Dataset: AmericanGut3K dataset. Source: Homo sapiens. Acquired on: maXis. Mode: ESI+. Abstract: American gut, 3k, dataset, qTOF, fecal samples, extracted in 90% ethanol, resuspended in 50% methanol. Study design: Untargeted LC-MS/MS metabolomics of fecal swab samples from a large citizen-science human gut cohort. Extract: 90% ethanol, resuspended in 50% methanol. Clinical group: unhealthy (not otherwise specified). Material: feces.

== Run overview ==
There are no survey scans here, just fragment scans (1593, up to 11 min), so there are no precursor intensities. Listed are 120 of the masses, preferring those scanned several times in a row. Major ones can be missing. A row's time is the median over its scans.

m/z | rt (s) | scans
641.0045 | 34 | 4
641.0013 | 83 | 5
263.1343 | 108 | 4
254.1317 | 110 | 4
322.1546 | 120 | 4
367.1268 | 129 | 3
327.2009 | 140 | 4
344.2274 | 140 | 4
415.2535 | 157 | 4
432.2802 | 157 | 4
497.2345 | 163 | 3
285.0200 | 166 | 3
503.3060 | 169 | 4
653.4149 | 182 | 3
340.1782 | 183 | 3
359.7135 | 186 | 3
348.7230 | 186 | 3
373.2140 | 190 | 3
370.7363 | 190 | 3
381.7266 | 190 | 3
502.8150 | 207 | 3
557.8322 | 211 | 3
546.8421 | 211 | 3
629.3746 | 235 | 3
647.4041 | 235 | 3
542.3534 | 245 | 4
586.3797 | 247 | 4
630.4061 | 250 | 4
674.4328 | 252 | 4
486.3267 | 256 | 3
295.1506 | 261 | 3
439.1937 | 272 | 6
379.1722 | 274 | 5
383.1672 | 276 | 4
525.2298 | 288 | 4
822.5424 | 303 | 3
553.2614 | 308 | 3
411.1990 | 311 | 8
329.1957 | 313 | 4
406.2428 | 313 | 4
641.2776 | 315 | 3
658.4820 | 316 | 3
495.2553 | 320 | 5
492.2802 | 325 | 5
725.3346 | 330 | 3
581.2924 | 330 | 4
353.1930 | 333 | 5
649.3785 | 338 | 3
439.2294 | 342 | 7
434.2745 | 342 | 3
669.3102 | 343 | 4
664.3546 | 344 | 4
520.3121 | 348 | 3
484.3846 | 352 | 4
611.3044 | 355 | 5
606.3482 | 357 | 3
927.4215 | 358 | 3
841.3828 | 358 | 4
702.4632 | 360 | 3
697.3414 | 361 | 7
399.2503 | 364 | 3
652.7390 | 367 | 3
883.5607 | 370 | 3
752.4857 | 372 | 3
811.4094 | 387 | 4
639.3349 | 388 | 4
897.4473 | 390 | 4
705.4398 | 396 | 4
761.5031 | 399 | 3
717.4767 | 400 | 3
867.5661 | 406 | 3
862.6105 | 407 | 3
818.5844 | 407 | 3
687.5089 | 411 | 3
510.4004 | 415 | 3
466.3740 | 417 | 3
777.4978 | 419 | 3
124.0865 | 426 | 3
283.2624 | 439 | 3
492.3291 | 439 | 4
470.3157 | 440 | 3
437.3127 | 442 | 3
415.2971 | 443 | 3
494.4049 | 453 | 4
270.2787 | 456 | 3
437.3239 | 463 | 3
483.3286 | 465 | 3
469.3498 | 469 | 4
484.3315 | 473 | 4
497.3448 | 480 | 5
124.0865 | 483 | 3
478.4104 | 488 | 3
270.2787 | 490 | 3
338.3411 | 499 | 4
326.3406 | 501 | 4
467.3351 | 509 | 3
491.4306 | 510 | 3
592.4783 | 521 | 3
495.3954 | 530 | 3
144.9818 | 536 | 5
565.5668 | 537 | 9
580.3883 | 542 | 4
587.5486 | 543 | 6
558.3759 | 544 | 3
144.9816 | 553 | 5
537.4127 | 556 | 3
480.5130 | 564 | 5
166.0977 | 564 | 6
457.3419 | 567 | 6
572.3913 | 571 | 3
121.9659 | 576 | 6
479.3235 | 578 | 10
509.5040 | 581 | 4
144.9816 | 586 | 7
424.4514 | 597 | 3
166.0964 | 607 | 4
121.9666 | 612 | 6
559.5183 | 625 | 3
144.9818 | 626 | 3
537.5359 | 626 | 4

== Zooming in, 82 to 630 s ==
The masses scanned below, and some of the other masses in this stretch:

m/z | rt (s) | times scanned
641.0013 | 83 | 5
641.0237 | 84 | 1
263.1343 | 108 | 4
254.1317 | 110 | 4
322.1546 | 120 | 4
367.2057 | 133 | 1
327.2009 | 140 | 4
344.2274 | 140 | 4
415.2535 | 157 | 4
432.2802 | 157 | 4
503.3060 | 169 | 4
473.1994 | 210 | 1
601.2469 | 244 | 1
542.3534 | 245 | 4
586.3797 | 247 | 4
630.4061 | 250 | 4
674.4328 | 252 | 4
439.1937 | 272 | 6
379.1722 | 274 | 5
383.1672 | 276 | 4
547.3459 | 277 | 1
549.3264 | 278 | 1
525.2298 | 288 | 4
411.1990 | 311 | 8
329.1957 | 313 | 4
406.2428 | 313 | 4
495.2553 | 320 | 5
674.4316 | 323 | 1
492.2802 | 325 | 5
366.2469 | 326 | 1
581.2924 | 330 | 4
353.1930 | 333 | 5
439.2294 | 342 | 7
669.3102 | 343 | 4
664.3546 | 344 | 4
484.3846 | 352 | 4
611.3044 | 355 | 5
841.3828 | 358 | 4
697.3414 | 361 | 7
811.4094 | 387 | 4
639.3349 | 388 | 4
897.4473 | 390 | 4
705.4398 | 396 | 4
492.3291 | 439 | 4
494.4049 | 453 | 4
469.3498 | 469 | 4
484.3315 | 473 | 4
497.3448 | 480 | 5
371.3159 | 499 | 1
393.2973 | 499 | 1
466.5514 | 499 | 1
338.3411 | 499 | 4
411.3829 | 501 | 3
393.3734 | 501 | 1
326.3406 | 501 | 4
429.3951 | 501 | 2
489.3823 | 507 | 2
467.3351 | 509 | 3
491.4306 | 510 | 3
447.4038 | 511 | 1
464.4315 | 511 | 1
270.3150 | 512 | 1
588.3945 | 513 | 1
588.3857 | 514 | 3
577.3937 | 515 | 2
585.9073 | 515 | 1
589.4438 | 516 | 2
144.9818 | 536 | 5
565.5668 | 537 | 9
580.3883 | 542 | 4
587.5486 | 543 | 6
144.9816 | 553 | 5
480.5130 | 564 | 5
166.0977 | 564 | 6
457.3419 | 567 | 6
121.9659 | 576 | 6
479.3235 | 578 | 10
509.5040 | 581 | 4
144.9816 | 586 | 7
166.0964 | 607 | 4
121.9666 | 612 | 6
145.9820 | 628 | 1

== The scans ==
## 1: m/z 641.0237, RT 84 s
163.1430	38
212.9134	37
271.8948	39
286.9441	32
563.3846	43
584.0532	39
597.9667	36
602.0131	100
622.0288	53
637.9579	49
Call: Low-mass fragments fit 163.1430 C7H19N2O2+.

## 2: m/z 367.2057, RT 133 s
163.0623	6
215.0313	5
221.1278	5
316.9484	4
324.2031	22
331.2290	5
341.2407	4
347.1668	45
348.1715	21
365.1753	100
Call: Tentative composition C18H28N3O5+. What was isolated is the M+1 isotope of that ion.

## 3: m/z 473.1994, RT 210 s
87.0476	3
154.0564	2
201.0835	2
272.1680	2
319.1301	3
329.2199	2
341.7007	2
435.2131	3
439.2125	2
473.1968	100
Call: Tentative composition C20H34NaO11+. Another ion of the same compound would help confirm this.

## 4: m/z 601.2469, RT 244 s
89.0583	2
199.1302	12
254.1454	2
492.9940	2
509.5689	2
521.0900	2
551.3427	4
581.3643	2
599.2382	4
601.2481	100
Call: Tentative composition C26H42NaO14+. Another ion of the same compound would help confirm this.

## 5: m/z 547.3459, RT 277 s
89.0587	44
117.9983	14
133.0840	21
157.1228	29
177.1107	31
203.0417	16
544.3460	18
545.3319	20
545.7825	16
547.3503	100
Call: Low-mass fragments fit 157.1228 C9H17O2+, 89.0587 C4H9O2+.

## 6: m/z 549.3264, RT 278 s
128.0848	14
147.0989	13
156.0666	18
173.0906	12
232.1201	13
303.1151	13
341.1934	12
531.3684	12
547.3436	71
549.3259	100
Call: Not annotated.

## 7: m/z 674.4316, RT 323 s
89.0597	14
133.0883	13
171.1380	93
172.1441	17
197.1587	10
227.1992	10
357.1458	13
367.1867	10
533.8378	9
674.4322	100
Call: Tentative composition C31H64NO14+.
Annotated peaks: 674.4322 precursor; 227.1992 C14H27O2+; 171.1380 C10H19O2+; 133.0883 C9H11N+•; 89.0597 C4H9O2+

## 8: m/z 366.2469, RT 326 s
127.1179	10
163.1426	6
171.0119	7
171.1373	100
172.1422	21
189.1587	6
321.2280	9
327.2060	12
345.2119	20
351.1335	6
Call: Ranked ion formulas (unconfirmed): C17H36NO7+, score 0.13.

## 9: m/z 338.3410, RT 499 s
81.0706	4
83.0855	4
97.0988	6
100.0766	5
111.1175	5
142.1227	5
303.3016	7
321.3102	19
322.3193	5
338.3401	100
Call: Composition C22H44NO+; not identified further.

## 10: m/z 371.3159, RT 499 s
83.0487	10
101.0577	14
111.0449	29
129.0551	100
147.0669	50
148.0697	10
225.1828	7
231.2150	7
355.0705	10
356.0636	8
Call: Tentatively Di(2-ethylhexyl) adipate, CCCCC(CC)COC(=O)CCCCC(=O)OCC(CC)CCCC (C22H42O4, [M+H]+). This scan alone may not settle the call.
Annotated peaks: 129.0551 C6H9O3+; 111.0449 C6H7O2+; 83.0487 C5H7O+
Structure candidates for C22H42O4 [M+H]+, most likely first: 0.52 Di(2-ethylhexyl) adipate, CCCCC(CC)COC(=O)CCCCC(=O)OCC(CC)CCCC; 0.07 Dioctyl adipate, CCCCCCCCOC(=O)CCCCC(=O)OCCCCCCCC; 0.03 dioctan-2-yl hexanedioate, CCCCCCC(C)OC(=O)CCCCC(=O)OC(C)CCCCCC; 0.38 other

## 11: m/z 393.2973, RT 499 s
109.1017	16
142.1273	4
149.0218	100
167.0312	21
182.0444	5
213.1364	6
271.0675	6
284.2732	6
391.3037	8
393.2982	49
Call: Comes out with scan 10, and together they fit one molecule, C22H42O4, as [M+H]+ there and [M+Na]+ here. From this scan alone: Tentative composition C24H41O4+. This scan alone may not settle the call. Much of the strong signal is not assigned to this ion.

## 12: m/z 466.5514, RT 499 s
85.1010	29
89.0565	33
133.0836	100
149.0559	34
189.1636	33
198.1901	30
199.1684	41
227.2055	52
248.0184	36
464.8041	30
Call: Low-mass fragments fit 85.1010 C6H13+.

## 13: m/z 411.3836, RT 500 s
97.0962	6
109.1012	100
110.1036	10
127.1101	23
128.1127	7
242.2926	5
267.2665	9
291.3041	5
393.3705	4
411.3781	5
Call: Composition C26H51O3+; not identified further. This scan alone may not settle the call.
Annotated peaks: 411.3781 precursor; 291.3041 C21H39+; 267.2665 C18H35O+; 109.1012 C8H13+

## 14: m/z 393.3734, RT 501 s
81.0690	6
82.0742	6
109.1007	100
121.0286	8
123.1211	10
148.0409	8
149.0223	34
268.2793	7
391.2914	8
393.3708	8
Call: Tentative composition C26H49O2+. This scan alone may not settle the call.
Annotated peaks: 393.3708 precursor; 109.1007 C8H13+; 81.0690 C6H9+

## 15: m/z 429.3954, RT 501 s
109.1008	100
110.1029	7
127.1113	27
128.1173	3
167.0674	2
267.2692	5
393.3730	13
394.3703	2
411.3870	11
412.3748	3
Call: Tentative composition C26H53O4+. This scan alone may not settle the call.
Annotated peaks: 393.3730 C26H49O2+ loss of 2 H2O; 267.2692 C18H35O+; 127.1113 C8H15O+; 109.1008 C8H13+

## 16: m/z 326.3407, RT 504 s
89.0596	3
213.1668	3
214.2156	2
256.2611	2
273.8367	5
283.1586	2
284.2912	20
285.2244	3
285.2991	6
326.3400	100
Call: Composition C21H44NO+; not identified further. This scan alone may not settle the call.

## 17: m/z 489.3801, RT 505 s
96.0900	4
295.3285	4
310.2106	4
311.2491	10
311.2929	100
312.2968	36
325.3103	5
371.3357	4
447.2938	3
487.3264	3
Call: Tentative composition C27H53O7+.
Annotated peaks: 325.3103 C21H41O2+; 311.2929 C20H39O2+

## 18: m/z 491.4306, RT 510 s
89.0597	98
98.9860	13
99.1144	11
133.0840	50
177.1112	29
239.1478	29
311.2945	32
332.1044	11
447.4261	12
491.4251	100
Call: Low-mass fragments fit 89.0597 C4H9O2+.

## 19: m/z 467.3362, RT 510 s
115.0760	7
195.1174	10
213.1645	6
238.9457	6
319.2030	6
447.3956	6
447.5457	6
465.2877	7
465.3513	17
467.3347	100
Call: Tentative composition C27H47O6+. This scan alone may not settle the call.

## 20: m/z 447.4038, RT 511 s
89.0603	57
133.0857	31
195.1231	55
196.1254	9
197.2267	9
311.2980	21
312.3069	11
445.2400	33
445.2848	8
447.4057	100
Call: Tentative composition C26H55O5+.
Annotated peaks: 447.4057 precursor; 197.2267 C14H29+; 195.1231 C8H19O5+
Structure candidates for C26H54O5 [M+H]+, most likely first: 0.20 2-[2-[2-(2-octadecoxyethoxy)ethoxy]ethoxy]ethanol, CCCCCCCCCCCCCCCCCCOCCOCCOCCOCCO; 0.05 1-[2-[2-(2-hydroxyethoxy)ethoxy]ethoxy]icosan-2-ol, CCCCCCCCCCCCCCCCCCC(O)COCCOCCOCCO; 0.75 other

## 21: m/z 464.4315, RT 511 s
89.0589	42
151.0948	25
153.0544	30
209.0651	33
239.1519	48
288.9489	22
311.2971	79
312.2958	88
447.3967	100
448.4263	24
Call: Tentative composition C26H58NO5+. This scan alone may not settle the call. Much of the strong signal is not assigned to this ion.

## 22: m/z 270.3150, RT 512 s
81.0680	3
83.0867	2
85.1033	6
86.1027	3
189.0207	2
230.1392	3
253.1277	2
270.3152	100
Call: Composition C18H40N+; not identified further. This scan alone may not settle the call.

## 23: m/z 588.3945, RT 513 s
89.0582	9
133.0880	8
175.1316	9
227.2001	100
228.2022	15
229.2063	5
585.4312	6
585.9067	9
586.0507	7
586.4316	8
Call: Tentative composition C27H58NO12+. This spectrum alone may not be enough to confirm it.
Annotated peaks: 227.2001 C14H27O2+; 175.1316 C9H19O3+

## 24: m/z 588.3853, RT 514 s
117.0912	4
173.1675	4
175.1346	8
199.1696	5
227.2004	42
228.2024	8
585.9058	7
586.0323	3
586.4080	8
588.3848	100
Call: Low-mass fragments fit 117.0912 C6H13O2+.

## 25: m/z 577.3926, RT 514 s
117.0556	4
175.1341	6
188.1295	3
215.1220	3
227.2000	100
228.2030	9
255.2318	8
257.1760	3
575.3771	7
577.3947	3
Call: Tentative composition C30H57O10+. This scan alone may not settle the call.
Annotated peaks: 577.3947 precursor; 255.2318 C16H31O2+; 227.2000 C14H27O2+
Structure candidates for C30H56O10 [M+H]+, most likely first: 0.09 CCCCCCCCCCCC(O)CC(=O)OC(CCCCCCC)CC(=O)OC1OC(CO)C(O)C(O)C1O; 0.07 C=C(C)C(=O)OCCOCCOCCOCCOCCOCCOCCOC(=O)CCCCCCCCCCC; 0.05 CCCCCCCCCCCC(CC(=O)OC(=O)CC(O)CCCCCCC)OC1OC(CO)C(O)C(O)C1O; 0.79 other

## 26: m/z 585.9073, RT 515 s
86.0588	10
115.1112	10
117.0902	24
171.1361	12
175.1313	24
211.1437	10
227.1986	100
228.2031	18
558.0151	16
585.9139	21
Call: No confident match or formula.

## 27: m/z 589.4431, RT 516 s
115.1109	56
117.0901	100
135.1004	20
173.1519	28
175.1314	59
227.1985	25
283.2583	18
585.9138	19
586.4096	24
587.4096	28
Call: Tentative composition C36H61O6+. This scan alone may not settle the call.
Annotated peaks: 175.1314 C9H19O3+; 135.1004 C6H15O3+; 117.0901 C6H13O2+; 115.1109 C7H15O+

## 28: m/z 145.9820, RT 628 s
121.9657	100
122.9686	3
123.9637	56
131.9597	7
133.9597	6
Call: Reads as inorganic or metal-containing ion.

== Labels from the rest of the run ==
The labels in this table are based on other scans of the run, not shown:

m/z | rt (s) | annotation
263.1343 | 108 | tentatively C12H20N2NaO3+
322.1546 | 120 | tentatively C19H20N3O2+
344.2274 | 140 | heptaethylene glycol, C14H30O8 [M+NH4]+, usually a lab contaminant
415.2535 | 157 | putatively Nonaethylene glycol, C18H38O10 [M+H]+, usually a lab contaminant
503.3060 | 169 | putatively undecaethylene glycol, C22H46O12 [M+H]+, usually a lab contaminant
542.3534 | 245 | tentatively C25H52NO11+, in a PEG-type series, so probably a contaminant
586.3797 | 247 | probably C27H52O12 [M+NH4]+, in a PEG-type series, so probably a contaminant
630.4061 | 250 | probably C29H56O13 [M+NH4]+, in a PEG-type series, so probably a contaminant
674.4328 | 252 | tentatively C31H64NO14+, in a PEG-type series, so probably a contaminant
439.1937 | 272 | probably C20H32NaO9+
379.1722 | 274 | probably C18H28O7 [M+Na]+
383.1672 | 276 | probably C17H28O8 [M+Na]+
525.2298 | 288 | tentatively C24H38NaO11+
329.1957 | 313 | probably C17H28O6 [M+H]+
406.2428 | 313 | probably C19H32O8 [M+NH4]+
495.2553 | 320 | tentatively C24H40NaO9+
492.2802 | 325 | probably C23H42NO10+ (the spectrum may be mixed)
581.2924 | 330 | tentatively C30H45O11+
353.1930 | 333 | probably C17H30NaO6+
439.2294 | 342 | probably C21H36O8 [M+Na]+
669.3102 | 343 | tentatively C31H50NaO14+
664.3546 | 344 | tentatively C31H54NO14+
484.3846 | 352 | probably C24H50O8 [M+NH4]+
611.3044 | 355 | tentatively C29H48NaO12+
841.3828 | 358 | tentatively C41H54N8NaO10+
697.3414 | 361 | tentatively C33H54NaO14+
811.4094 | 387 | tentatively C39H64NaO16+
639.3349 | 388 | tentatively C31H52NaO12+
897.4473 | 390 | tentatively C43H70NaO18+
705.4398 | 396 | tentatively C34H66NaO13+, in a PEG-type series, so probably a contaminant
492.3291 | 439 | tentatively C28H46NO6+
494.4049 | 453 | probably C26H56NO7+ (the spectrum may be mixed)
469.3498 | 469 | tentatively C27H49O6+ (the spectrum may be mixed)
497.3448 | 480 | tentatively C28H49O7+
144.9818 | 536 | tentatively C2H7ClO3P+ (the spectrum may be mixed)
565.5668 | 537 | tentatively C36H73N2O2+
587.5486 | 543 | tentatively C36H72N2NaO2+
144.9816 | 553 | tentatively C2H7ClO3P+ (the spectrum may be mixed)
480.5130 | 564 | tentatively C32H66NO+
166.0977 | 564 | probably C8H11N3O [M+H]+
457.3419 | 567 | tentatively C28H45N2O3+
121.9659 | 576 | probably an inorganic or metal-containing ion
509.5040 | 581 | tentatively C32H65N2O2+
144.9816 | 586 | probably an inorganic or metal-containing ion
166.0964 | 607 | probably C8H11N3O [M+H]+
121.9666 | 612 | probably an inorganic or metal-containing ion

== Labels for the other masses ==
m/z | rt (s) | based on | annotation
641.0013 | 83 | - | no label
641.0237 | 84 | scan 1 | no label
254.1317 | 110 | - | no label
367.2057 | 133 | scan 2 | perhaps an isotope peak of C18H28N3O5+
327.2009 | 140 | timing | probably [M+H]+ of the molecule that gives 344.2274 (heptaethylene glycol), usually a lab contaminant
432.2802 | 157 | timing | probably [M+NH4]+ of the molecule that gives 415.2535 (putatively Nonaethylene glycol), usually a lab contaminant
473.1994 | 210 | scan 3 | tentatively C20H34NaO11+
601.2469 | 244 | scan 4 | tentatively C26H42NaO14+
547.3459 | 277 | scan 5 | no label
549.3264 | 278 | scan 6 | no label
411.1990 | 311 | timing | probably [M+Na]+ of the molecule that gives 406.2428 (C19H32O8)
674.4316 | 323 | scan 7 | tentatively C31H64NO14+
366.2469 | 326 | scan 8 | no label
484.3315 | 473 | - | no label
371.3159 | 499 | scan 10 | tentatively Di(2-ethylhexyl) adipate, C22H42O4 [M+H]+, usually a lab contaminant
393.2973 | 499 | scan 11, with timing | tentatively C24H41O4+ (the spectrum may be mixed), though it may just be [M+Na]+ of the molecule that gives 371.3159 (tentatively Di(2-ethylhexyl) adipate), usually a lab contaminant
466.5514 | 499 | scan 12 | no label
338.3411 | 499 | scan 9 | probably C22H44NO+
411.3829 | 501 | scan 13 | probably C26H51O3+
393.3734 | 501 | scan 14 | tentatively C26H49O2+
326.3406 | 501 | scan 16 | probably C21H44NO+
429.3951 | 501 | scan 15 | tentatively C26H53O4+
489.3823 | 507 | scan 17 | tentatively C27H53O7+
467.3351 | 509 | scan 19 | tentatively C27H47O6+
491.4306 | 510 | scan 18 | no label
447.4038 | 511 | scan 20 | tentatively C26H55O5+
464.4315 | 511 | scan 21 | tentatively C26H58NO5+ (the spectrum may be mixed)
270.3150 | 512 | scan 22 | probably C18H40N+
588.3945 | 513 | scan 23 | tentatively C27H58NO12+
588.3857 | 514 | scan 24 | no label
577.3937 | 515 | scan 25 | tentatively C30H57O10+
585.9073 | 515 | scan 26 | no label
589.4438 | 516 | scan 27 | tentatively C36H61O6+
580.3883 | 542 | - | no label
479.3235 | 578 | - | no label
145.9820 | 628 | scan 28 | probably an inorganic or metal-containing ion

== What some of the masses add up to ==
- At 140 s, 2 masses probably come from one molecule, heptaethylene glycol (C14H30O8), usually a lab contaminant: 344.2274 [M+NH4]+ and 327.2009 [M+H]+.
- At 157 s, 2 masses probably come from one molecule, putatively Nonaethylene glycol (C18H38O10), usually a lab contaminant: 415.2535 [M+H]+ and 432.2802 [M+NH4]+.
- At 313 s, 2 masses probably come from one molecule, C19H32O8: 406.2428 [M+NH4]+ and 411.1990 [M+Na]+.